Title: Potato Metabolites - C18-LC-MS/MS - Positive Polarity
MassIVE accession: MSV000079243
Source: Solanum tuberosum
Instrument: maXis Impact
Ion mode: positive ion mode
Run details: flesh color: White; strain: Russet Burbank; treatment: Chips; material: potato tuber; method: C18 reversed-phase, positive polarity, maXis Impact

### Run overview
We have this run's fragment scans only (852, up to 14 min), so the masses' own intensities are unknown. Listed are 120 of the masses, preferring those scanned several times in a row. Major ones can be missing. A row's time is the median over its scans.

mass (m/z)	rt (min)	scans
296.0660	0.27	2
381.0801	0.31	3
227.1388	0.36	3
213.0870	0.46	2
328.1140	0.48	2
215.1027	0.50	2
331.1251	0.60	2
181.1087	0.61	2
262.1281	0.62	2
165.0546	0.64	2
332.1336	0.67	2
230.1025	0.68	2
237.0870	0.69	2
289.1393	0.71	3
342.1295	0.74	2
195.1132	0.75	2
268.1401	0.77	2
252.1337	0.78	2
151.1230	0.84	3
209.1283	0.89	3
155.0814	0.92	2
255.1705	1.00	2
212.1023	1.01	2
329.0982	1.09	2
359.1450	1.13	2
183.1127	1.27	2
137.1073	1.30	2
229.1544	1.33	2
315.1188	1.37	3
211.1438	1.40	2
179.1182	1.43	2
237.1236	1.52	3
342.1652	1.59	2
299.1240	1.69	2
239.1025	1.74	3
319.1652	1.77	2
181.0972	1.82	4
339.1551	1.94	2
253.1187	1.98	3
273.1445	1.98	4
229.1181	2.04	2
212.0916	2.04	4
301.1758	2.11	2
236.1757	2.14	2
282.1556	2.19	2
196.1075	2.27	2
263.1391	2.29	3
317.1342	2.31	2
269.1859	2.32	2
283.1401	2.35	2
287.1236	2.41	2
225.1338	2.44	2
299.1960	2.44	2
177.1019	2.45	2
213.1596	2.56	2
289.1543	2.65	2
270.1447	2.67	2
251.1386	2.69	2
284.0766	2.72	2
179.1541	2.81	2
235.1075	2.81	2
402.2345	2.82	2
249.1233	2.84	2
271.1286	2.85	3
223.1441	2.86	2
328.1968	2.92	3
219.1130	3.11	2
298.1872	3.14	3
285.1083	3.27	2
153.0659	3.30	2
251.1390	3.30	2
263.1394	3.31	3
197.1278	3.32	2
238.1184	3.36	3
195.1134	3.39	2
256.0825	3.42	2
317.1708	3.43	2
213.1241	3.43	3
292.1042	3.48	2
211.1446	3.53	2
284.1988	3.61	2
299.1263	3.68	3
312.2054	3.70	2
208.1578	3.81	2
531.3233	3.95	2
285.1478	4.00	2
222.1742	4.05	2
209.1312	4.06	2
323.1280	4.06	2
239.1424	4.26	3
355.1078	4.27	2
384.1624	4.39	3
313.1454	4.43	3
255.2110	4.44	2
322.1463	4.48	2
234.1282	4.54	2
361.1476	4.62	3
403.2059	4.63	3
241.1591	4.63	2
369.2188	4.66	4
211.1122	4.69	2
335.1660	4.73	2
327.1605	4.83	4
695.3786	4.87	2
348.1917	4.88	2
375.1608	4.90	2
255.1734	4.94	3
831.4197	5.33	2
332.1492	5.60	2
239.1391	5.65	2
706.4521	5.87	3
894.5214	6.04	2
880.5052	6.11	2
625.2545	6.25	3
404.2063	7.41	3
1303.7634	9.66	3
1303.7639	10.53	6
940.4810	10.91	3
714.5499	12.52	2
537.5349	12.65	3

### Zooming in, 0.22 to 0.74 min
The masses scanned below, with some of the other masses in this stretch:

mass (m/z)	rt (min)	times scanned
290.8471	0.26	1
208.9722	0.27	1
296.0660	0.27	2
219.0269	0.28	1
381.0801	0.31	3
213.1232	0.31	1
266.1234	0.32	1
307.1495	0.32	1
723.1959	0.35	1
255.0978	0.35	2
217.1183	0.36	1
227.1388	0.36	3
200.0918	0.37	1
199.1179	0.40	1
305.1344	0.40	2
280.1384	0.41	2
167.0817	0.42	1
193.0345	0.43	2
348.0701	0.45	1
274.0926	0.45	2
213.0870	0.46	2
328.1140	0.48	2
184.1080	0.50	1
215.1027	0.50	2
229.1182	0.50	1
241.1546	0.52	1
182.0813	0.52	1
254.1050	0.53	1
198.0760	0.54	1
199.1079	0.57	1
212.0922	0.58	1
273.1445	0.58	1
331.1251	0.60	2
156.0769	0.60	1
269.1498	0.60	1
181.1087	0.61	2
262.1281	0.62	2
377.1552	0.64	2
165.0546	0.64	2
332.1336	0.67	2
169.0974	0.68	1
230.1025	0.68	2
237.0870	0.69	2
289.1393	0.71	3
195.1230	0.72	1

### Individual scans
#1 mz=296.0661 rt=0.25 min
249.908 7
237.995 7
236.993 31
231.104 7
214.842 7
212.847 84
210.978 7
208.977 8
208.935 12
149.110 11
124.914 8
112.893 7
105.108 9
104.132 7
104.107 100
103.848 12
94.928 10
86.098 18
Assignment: Tentatively Glycero-3-phosphocholine, C[N+](C)(C)CCOP(=O)([O-])OCC(O)CO (C8H20NO6P, [M+K]+). (p = 0.69).
Candidates for C8H20NO6P [M+K]+, with the chance of each: Glycero-3-phosphocholine, C[N+](C)(C)CCOP(=O)([O-])OCC(O)CO, p=0.69 | none of these, p=0.31
Peak assignments: 236.993 C5H11KO6P+ (C3H9N lost) | 210.978 C3H9KO6P+ (C5H11N lost) | 104.107 C5H14NO+

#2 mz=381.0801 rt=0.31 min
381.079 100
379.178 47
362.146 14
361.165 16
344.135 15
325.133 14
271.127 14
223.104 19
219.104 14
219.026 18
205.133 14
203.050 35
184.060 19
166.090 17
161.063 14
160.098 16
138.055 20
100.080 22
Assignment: Reads as inorganic or metal-containing ion. This scan alone may not settle the call. (p = 0.78)

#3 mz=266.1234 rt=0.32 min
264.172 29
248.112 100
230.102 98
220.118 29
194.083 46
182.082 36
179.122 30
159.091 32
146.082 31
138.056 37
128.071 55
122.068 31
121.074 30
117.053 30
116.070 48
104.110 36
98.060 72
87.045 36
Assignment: Ion C10H20NO7+, likely [M+H]+ of C10H19NO7; structure open. (p = 0.97).
Candidates for C10H19NO7 [M+H]+, with the chance of each: 1-[(3-carboxypropyl)amino]-1-deoxy-fructofuranose, O=C(O)CCCNCC1(O)OC(CO)C(O)C1O, p=0.15 | O=CC(NCCCC(=O)O)C(O)C(O)C(O)CO (in silico), p=0.12 | O=C(O)CCCNCC1OC(O)(CO)C(O)C1O, p=0.05 | O=C(O)CCCNC1C(O)OC(CO)C(O)C1O, p=0.05 | O=C(O)CCCNCC1(O)OCC(O)C(O)C1O, p=0.05 | none of these, p=0.58
Peak assignments: 248.112 C10H18NO6+ (H2O lost) | 230.102 C10H16NO5+ (2 H2O lost) | 220.118 C9H18NO5+ (CH2O2 lost) | 182.082 C9H12NO3+ | 146.082 C6H12NO3+ | 138.056 C7H8NO2+ | 128.071 C6H10NO2+ | 116.070 C5H10NO2+ | 98.060 C5H8NO+

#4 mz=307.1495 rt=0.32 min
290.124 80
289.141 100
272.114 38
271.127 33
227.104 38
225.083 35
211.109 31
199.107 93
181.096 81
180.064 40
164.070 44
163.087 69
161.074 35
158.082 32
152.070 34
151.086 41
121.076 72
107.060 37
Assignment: Best ion formula, uncertain: C12H23N2O7+. Another ion of the same compound would help confirm this. (p = 0.60).
Peak assignments: 290.124 C12H20NO7+ (NH3 lost) | 289.141 C12H21N2O6+ (H2O lost) | 272.114 C12H18NO6+ (H2O + NH3 lost) | 271.127 C12H19N2O5+ (2 H2O lost) | 227.104 C10H15N2O4+ | 199.107 C9H15N2O3+ | 181.096 C9H13N2O2+ | 180.064 C9H10NO3+ | 164.070 C9H10NO2+ | 163.087 C9H11N2O+ | 158.082 C7H12NO3+ | 152.070 C8H10NO2+ | 151.086 C8H11N2O+ | 121.076 C7H9N2+ | 107.060 C6H7N2+

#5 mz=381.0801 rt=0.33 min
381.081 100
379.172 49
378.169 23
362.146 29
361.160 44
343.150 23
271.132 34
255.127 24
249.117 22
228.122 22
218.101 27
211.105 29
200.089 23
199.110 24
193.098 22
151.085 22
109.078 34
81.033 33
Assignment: Reads as inorganic or metal-containing ion. This scan alone may not settle the call. (p = 0.78)

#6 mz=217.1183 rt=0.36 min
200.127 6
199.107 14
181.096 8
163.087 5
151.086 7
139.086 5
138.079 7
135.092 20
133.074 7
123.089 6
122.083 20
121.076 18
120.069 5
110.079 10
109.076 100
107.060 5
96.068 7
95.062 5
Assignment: Ion C9H17N2O4+, likely [M+H]+ of C9H16N2O4; structure open. (p = 0.97). Class: Azoles.
Peak assignments: 199.107 C9H15N2O3+ (H2O lost) | 181.096 C9H13N2O2+ (2 H2O lost) | 163.087 C9H11N2O+ (3 H2O lost) | 151.086 C8H11N2O+ | 139.086 C7H11N2O+ (C2H6O3 lost) | 122.083 C7H10N2+• | 121.076 C7H9N2+ | 109.076 C6H9N2+ | 107.060 C6H7N2+

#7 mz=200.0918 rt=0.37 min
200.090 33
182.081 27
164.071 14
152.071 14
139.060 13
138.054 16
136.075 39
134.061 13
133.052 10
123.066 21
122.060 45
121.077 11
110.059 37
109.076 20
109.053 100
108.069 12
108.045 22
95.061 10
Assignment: Ion formula C9H14NO4+; adduct and structure open. (p = 1.00).
Peak assignments: 200.090 C9H14NO4+ precursor | 182.081 C9H12NO3+ (H2O lost) | 164.071 C9H10NO2+ (2 H2O lost) | 152.071 C8H10NO2+ (CH4O2 lost) | 138.054 C7H8NO2+ (C2H6O2 lost) | 136.075 C8H10NO+ (CH2O2 + H2O lost) | 134.061 C8H8NO+ | 122.060 C7H8NO+ (C2H6O3 lost) | 110.059 C6H8NO+ (C3H6O3 lost) | 109.053 C6H7NO+• | 108.045 C6H6NO+ (C3H8O3 lost)

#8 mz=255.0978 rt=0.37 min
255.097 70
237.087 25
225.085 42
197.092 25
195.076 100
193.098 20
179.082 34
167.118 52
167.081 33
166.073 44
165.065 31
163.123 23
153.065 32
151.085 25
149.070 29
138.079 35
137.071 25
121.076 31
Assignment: Ion formula C11H15N2O5+; adduct and structure open. (p = 0.91).
Peak assignments: 255.097 C11H15N2O5+ precursor | 237.087 C11H13N2O4+ (H2O lost) | 225.085 C10H13N2O4+ (CH2O lost) | 197.092 C9H13N2O3+ (C2H2O2 lost) | 195.076 C9H11N2O3+ (C2H4O2 lost) | 193.098 C10H13N2O2+ (CH2O3 lost) | 179.082 C9H11N2O2+ (C2H4O3 lost) | 167.118 C9H15N2O+ (C2O4 lost) | 167.081 C8H11N2O2+ (C3H4O3 lost) | 166.073 C8H10N2O2+• | 165.065 C8H9N2O2+ (C3H6O3 lost) | 153.065 C7H9N2O2+ | 149.070 C8H9N2O+ | 138.079 C7H10N2O+• | 137.071 C7H9N2O+ | 121.076 C7H9N2+

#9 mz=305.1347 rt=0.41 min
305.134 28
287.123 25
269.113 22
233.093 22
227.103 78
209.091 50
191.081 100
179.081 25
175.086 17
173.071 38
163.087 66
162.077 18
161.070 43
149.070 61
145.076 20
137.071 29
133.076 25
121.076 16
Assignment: Tentative: Deoxyfructosazine (C12H20N2O7, [M+H]+), n1cc(C(O)C(O)C(O)CO)ncc1CC(O)C(O)CO, or a close isomer. Compound class: Organoheterocyclic compounds / Diazines.
Peak assignments: 305.134 C12H21N2O7+ precursor | 287.123 C12H19N2O6+ (H2O lost) | 269.113 C12H17N2O5+ (2 H2O lost) | 233.093 C12H13N2O3+ | 227.103 C10H15N2O4+ (C2H6O3 lost) | 209.091 C10H13N2O3+ | 191.081 C10H11N2O2+ | 179.081 C9H11N2O2+ | 175.086 C10H11N2O+ | 173.071 C10H9N2O+ | 163.087 C9H11N2O+ | 162.077 C9H10N2O+• | 161.070 C9H9N2O+ | 149.070 C8H9N2O+ | 145.076 C9H9N2+ | 137.071 C7H9N2O+ | 133.076 C8H9N2+ | 121.076 C7H9N2+

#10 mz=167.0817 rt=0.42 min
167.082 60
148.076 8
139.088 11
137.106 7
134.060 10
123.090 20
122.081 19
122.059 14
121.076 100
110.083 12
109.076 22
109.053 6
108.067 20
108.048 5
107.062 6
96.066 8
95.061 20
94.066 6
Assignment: Ion C8H11N2O2+, likely [M+H]+ of C8H10N2O2; structure open. (p = 0.83).
Peak assignments: 167.082 C8H11N2O2+ precursor | 122.059 C7H8NO+ (CH3NO lost) | 121.076 C7H9N2+ (CH2O2 lost) | 109.076 C6H9N2+ (C2H2O2 lost) | 108.067 C6H8N2+• | 95.061 C5H7N2+ (C3H4O2 lost) | 94.066 C6H8N+ (C2H3NO2 lost)

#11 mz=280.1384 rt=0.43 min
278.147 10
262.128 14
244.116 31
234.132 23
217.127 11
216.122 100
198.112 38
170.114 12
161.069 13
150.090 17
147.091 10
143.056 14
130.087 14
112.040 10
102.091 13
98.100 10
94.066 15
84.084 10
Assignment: Ion C11H22NO7+, likely [M+H]+ of C11H21NO7; structure open. (p = 0.91). Class: Carboxylic acids and derivatives.
Candidates for C11H21NO7 [M+H]+, with the chance of each: CC(C)C(NCC(=O)C(O)C(O)C(O)CO)C(=O)O, p=0.22 | N-(1-Deoxy-1-fructosyl)valine, CC(C)C(NCC1(O)OC(CO)C(O)C1O)C(=O)O, p=0.20 | N-(1-deoxy-fructopyranos-1-yl)-valine betaine, CC(C)C(NCC1(O)OCC(O)C(O)C1O)C(=O)O, p=0.19 | CC(C)C(NC(C=O)C(O)C(O)C(O)CO)C(=O)O, p=0.08 | none of these, p=0.31
Peak assignments: 262.128 C11H20NO6+ (H2O lost) | 244.116 C11H18NO5+ (2 H2O lost) | 234.132 C10H20NO5+ (CH2O2 lost) | 216.122 C10H18NO4+ (CH2O2 + H2O lost) | 198.112 C10H16NO3+ | 150.090 C9H12NO+ | 130.087 C6H12NO2+ | 112.040 C5H6NO2+ | 102.091 C5H12NO+ | 94.066 C6H8N+

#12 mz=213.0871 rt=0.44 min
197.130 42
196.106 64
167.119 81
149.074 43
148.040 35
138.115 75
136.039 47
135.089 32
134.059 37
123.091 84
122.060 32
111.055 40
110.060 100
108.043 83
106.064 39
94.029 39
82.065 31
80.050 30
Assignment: Best ion formula, uncertain: C9H13N2O4+. This scan alone may not settle the call.

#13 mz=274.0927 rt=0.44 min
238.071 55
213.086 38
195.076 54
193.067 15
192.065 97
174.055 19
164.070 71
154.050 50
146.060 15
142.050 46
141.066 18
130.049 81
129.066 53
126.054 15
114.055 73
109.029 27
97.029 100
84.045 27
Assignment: Ion C11H16NO7+, likely [M+H]+ of C11H15NO7; structure open. (p = 0.73). Class: Carboxylic acids and derivatives.
Candidates for C11H17NO8 [M+H-H2O]+, with the chance of each: O=C(O)C1CCC(=O)N1CC1(O)OCC(O)C(O)C1O, p=0.08 | N-Fructosyl pyroglutamate, O=C(O)C1CCC(=O)N1CC1(O)OC(CO)C(O)C1O, p=0.07 | none of these, p=0.85
Peak assignments: 238.071 C11H12NO5+ (2 H2O lost) | 192.065 C10H10NO3+ | 174.055 C10H8NO2+ | 164.070 C9H10NO2+ | 154.050 C7H8NO3+ | 146.060 C9H8NO+ | 142.050 C6H8NO3+ | 130.049 C5H8NO3+ | 126.054 C6H8NO2+ | 114.055 C5H8NO2+ | 109.029 C6H5O2+ | 97.029 C5H5O2+ | 84.045 C4H6NO+

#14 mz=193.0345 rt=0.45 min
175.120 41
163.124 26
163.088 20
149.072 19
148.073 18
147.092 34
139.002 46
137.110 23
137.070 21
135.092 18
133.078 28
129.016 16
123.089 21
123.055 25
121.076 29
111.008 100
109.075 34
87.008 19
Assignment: Tentatively Citric acid, O=C(O)CC(O)(CC(=O)O)C(=O)O (C6H8O7, [M+H]+). Much of the strong signal is not assigned to this ion.

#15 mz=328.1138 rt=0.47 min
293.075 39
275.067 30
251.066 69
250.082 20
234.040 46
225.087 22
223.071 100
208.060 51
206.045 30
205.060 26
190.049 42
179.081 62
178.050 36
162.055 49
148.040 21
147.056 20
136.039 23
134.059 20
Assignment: Ion C13H18N3O7+, likely [M+H]+ of C13H17N3O7; structure open. (p = 0.90).
Peak assignments: 293.075 C13H13N2O6+ (H2O + NH3 lost) | 275.067 C13H11N2O5+ (2 H2O + NH3 lost) | 251.066 C11H11N2O5+ (C2H7NO2 lost) | 250.082 C11H12N3O4+ (C2H6O3 lost) | 234.040 C11H8NO5+ | 225.087 C10H13N2O4+ | 223.071 C10H11N2O4+ | 208.060 C10H10NO4+ | 206.045 C10H8NO4+ | 205.060 C10H9N2O3+ | 190.049 C10H8NO3+ | 179.081 C9H11N2O2+ | 178.050 C9H8NO3+ | 162.055 C9H8NO2+ | 148.040 C8H6NO2+ | 147.056 C8H7N2O+ | 136.039 C7H6NO2+ | 134.059 C8H8NO+

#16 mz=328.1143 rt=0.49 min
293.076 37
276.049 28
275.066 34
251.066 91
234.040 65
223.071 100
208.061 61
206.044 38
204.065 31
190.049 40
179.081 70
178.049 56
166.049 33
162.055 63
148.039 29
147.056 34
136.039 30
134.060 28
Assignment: Ion C13H18N3O7+, likely [M+H]+ of C13H17N3O7; structure open. (p = 0.90).
Peak assignments: 293.076 C13H13N2O6+ (H2O + NH3 lost) | 275.066 C13H11N2O5+ (2 H2O + NH3 lost) | 251.066 C11H11N2O5+ (C2H7NO2 lost) | 234.040 C11H8NO5+ | 223.071 C10H11N2O4+ | 208.061 C10H10NO4+ | 206.044 C10H8NO4+ | 204.065 C11H10NO3+ | 190.049 C10H8NO3+ | 179.081 C9H11N2O2+ | 178.049 C9H8NO3+ | 166.049 C8H8NO3+ | 162.055 C9H8NO2+ | 148.039 C8H6NO2+ | 147.056 C8H7N2O+ | 136.039 C7H6NO2+ | 134.060 C8H8NO+

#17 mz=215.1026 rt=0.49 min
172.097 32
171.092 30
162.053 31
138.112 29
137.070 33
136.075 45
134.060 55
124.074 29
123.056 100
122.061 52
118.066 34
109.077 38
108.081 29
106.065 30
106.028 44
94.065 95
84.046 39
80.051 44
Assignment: Ion formula C9H15N2O4+; adduct and structure open. (p = 0.94).
Peak assignments: 172.097 C8H14NO3+ (HNCO lost) | 136.075 C8H10NO+ (CH5NO3 lost) | 134.060 C8H8NO+ | 123.056 C6H7N2O+ (C3H8O3 lost) | 122.061 C7H8NO+ (C2H7NO3 lost) | 118.066 C8H8N+ | 109.077 C6H9N2+ | 108.081 C7H10N+ | 106.065 C7H8N+ | 106.028 C6H4NO+ | 94.065 C6H8N+

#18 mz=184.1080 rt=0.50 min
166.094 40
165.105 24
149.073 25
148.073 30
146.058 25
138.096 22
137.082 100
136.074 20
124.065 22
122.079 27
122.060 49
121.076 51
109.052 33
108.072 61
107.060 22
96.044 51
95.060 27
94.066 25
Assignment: Elutes with scan 10, and the two masses fit one molecule, C8H10N2O2, as [M+H]+ there and [M+NH4]+ here. That would make the ion C8H14N3O2+.

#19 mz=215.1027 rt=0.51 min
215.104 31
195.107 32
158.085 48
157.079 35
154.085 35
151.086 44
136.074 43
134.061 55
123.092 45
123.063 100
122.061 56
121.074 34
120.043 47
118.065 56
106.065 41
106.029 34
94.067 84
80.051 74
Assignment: Best ion formula, uncertain: C9H15N2O4+.

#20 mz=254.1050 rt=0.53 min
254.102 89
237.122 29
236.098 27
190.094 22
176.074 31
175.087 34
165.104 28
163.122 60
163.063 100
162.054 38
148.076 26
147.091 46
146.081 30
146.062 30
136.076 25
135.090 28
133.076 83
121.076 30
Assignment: By mass alone: 146.081 C6H12NO3+. Candidate ion formulas, none certain: C12H17ClN3O+, score 0.49. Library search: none.

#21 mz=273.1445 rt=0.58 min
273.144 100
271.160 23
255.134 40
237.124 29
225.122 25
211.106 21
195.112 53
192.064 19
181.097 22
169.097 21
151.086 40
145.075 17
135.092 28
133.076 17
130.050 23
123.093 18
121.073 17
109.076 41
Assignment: Ion C12H21N2O5+, likely [M+H]+ of C12H20N2O5; structure open. (p = 0.79).
Peak assignments: 273.144 C12H21N2O5+ precursor | 255.134 C12H19N2O4+ (H2O lost) | 237.124 C12H17N2O3+ (2 H2O lost) | 225.122 C11H17N2O3+ (CH4O2 lost) | 211.106 C10H15N2O3+ (C2H6O2 lost) | 195.112 C10H15N2O2+ (C2H6O3 lost) | 192.064 C10H10NO3+ | 181.097 C9H13N2O2+ (C3H8O3 lost) | 169.097 C8H13N2O2+ | 151.086 C8H11N2O+ | 145.075 C9H9N2+ | 133.076 C8H9N2+ | 130.050 C5H8NO3+ | 109.076 C6H9N2+

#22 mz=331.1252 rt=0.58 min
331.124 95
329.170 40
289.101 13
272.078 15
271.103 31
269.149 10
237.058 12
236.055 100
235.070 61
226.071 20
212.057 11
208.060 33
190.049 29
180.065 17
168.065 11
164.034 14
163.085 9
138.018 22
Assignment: Ion C12H19N4O7+, likely [M+H]+ of C12H18N4O7; structure open. (p = 0.72).
Peak assignments: 331.124 C12H19N4O7+ precursor | 289.101 C11H17N2O7+ (CH2N2 lost) | 272.078 C11H14NO7+ (CH5N3 lost) | 271.103 C10H15N4O5+ (C2H4O2 lost) | 236.055 C11H10NO5+ | 235.070 C11H11N2O4+ | 226.071 C10H12NO5+ | 212.057 C9H10NO5+ | 208.060 C10H10NO4+ | 190.049 C10H8NO3+ | 180.065 C9H10NO3+ | 168.065 C8H10NO3+ | 164.034 C8H6NO3+ | 163.085 C9H11N2O+ | 138.018 C6H4NO3+

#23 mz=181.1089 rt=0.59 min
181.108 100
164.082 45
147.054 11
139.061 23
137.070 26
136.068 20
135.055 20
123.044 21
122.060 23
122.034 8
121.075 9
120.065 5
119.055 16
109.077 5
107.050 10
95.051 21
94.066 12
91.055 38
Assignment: Best ion formula, uncertain: C8H13N4O+. (p = 0.84).
Peak assignments: 181.108 C8H13N4O+ precursor | 164.082 C8H10N3O+ (NH3 lost) | 139.061 C5H7N4O+ (C3H6 lost) | 137.070 C7H9N2O+ (CH4N2 lost) | 135.055 C7H7N2O+ (CH6N2 lost) | 123.044 C5H5N3O+• | 122.060 C7H8NO+ (CH5N3 lost) | 122.034 C5H4N3O+ (C3H9N lost) | 121.075 C7H9N2+ (CH4N2O lost) | 109.077 C6H9N2+ (C2H4N2O lost) | 94.066 C6H8N+ (C2H5N3O lost)

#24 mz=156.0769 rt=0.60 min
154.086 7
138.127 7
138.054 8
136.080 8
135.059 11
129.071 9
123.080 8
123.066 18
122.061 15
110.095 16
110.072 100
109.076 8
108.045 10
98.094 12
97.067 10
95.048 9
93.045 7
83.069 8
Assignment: Ion C6H10N3O2+, likely [M+H]+ of C6H9N3O2; structure open. (p = 0.96). Class: Carboxylic acids and derivatives.
Candidates for C6H9N3O2 [M+H]+, with the chance of each: histidine, NC(Cc1c[nH]cn1)C(=O)O, p=0.32 | Cc1ncc(N)n1CC(=O)O (in silico), p=0.06 | 2-amino-1,3-diazabicyclo[3.2.0]hept-2-ene-7-carboxylic acid, NC1=NCC2CC(C(=O)O)N12, p=0.05 | 3-(1-Pyrazolyl)-alanine, NC(Cn1cccn1)C(=O)O, p=0.04 | none of these, p=0.53
Peak assignments: 110.072 C5H8N3+ (CH2O2 lost) | 93.045 C5H5N2+ (CH5NO2 lost)

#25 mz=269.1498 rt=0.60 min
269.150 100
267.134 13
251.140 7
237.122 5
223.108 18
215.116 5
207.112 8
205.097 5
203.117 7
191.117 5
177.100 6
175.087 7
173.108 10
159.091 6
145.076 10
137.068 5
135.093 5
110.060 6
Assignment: Ion formula C13H21N2O4+; adduct and structure open. (p = 0.94).
Peak assignments: 269.150 C13H21N2O4+ precursor | 251.140 C13H19N2O3+ (H2O lost) | 237.122 C12H17N2O3+ (CH4O lost) | 223.108 C11H15N2O3+ (C2H6O lost) | 215.116 C13H15N2O+ (3 H2O lost) | 207.112 C11H15N2O2+ (C2H6O2 lost) | 205.097 C11H13N2O2+ | 203.117 C12H15N2O+ | 191.117 C11H15N2O+ (C2H6O3 lost) | 175.087 C10H11N2O+ | 173.108 C11H13N2+ | 159.091 C10H11N2+ | 145.076 C9H9N2+ | 110.060 C6H8NO+

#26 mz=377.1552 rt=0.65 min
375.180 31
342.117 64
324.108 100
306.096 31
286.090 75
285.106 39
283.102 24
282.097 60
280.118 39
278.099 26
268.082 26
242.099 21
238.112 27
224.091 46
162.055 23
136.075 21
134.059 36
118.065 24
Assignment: Ion C15H25N2O9+, likely [M+H]+ of C15H24N2O9; structure open. (p = 0.84).
Peak assignments: 342.117 C15H20NO8+ (H2O + NH3 lost) | 324.108 C15H18NO7+ (2 H2O + NH3 lost) | 306.096 C15H16NO6+ | 286.090 C12H16NO7+ (C3H9NO2 lost) | 285.106 C12H17N2O6+ (C3H8O3 lost) | 282.097 C13H16NO6+ | 280.118 C14H18NO5+ | 268.082 C12H14NO6+ | 224.091 C11H14NO4+ | 162.055 C9H8NO2+ | 136.075 C8H10NO+ | 134.059 C8H8NO+ | 118.065 C8H8N+

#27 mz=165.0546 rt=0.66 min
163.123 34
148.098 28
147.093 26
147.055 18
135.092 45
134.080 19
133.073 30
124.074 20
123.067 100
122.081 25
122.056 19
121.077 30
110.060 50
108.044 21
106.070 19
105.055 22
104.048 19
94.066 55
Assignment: Best ion formula, uncertain: C9H9O3+. This scan alone may not settle the call. Much of the strong signal is not assigned to this ion.

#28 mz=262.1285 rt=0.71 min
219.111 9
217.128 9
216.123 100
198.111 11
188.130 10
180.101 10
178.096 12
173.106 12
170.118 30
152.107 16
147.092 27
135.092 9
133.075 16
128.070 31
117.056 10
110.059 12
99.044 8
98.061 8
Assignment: Ion C11H20NO6+, likely [M+H]+ of C11H19NO6; structure open. (p = 0.82). Class: Carboxylic acids and derivatives.
Peak assignments: 216.123 C10H18NO4+ (CH2O2 lost) | 198.111 C10H16NO3+ (CH2O2 + H2O lost) | 180.101 C10H14NO2+ | 170.118 C9H16NO2+ (C2H4O4 lost) | 152.107 C9H14NO+ | 128.070 C6H10NO2+ | 117.056 C5H9O3+ | 110.059 C6H8NO+ | 99.044 C5H7O2+ | 98.061 C5H8NO+

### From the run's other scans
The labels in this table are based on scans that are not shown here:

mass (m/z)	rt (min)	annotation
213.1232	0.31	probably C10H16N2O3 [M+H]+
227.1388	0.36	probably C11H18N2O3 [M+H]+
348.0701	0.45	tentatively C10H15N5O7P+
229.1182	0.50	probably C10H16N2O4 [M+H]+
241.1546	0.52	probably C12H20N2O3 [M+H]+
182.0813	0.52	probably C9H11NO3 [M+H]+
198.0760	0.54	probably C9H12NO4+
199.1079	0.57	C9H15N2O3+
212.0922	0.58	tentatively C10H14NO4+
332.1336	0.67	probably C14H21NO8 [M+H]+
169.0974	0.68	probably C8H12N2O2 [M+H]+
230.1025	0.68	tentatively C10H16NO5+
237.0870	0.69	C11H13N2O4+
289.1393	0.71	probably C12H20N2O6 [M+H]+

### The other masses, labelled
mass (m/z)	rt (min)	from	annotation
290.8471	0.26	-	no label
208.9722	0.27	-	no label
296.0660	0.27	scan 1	tentatively Glycero-3-phosphocholine, C8H20NO6P [M+K]+
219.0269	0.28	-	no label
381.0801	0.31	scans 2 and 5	probably an inorganic or metal-containing ion
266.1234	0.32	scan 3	probably C10H19NO7 [M+H]+
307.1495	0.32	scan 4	tentatively C12H23N2O7+
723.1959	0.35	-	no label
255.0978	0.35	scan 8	C11H15N2O5+
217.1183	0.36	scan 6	probably C9H16N2O4 [M+H]+
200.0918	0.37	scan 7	C9H14NO4+
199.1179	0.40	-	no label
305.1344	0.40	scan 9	tentatively Deoxyfructosazine or an isomer, C12H20N2O7 [M+H]+
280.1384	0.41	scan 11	probably C11H21NO7 [M+H]+
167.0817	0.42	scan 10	probably C8H10N2O2 [M+H]+
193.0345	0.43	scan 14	tentatively Citric acid, C6H8O7 [M+H]+ (the spectrum may be mixed)
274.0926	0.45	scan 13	probably C11H15NO7 [M+H]+
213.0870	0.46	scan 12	tentatively C9H13N2O4+
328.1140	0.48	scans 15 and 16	probably C13H17N3O7 [M+H]+
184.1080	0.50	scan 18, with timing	probably [M+NH4]+ of the molecule that gives 167.0817 (C8H10N2O2)
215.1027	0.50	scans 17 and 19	C9H15N2O4+
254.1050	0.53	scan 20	no label
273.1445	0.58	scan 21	probably C12H20N2O5 [M+H]+
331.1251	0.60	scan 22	probably C12H18N4O7 [M+H]+
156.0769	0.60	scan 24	probably C6H9N3O2 [M+H]+
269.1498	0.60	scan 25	C13H21N2O4+
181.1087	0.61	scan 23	tentatively C8H13N4O+
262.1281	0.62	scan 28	probably C11H19NO6 [M+H]+
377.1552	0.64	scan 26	probably C15H24N2O9 [M+H]+
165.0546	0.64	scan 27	tentatively C9H9O3+ (the spectrum may be mixed)
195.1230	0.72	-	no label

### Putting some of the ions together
- At 0.42 min, 2 masses probably come from one molecule, C8H10N2O2: 167.0817 [M+H]+ and 184.1080 [M+NH4]+.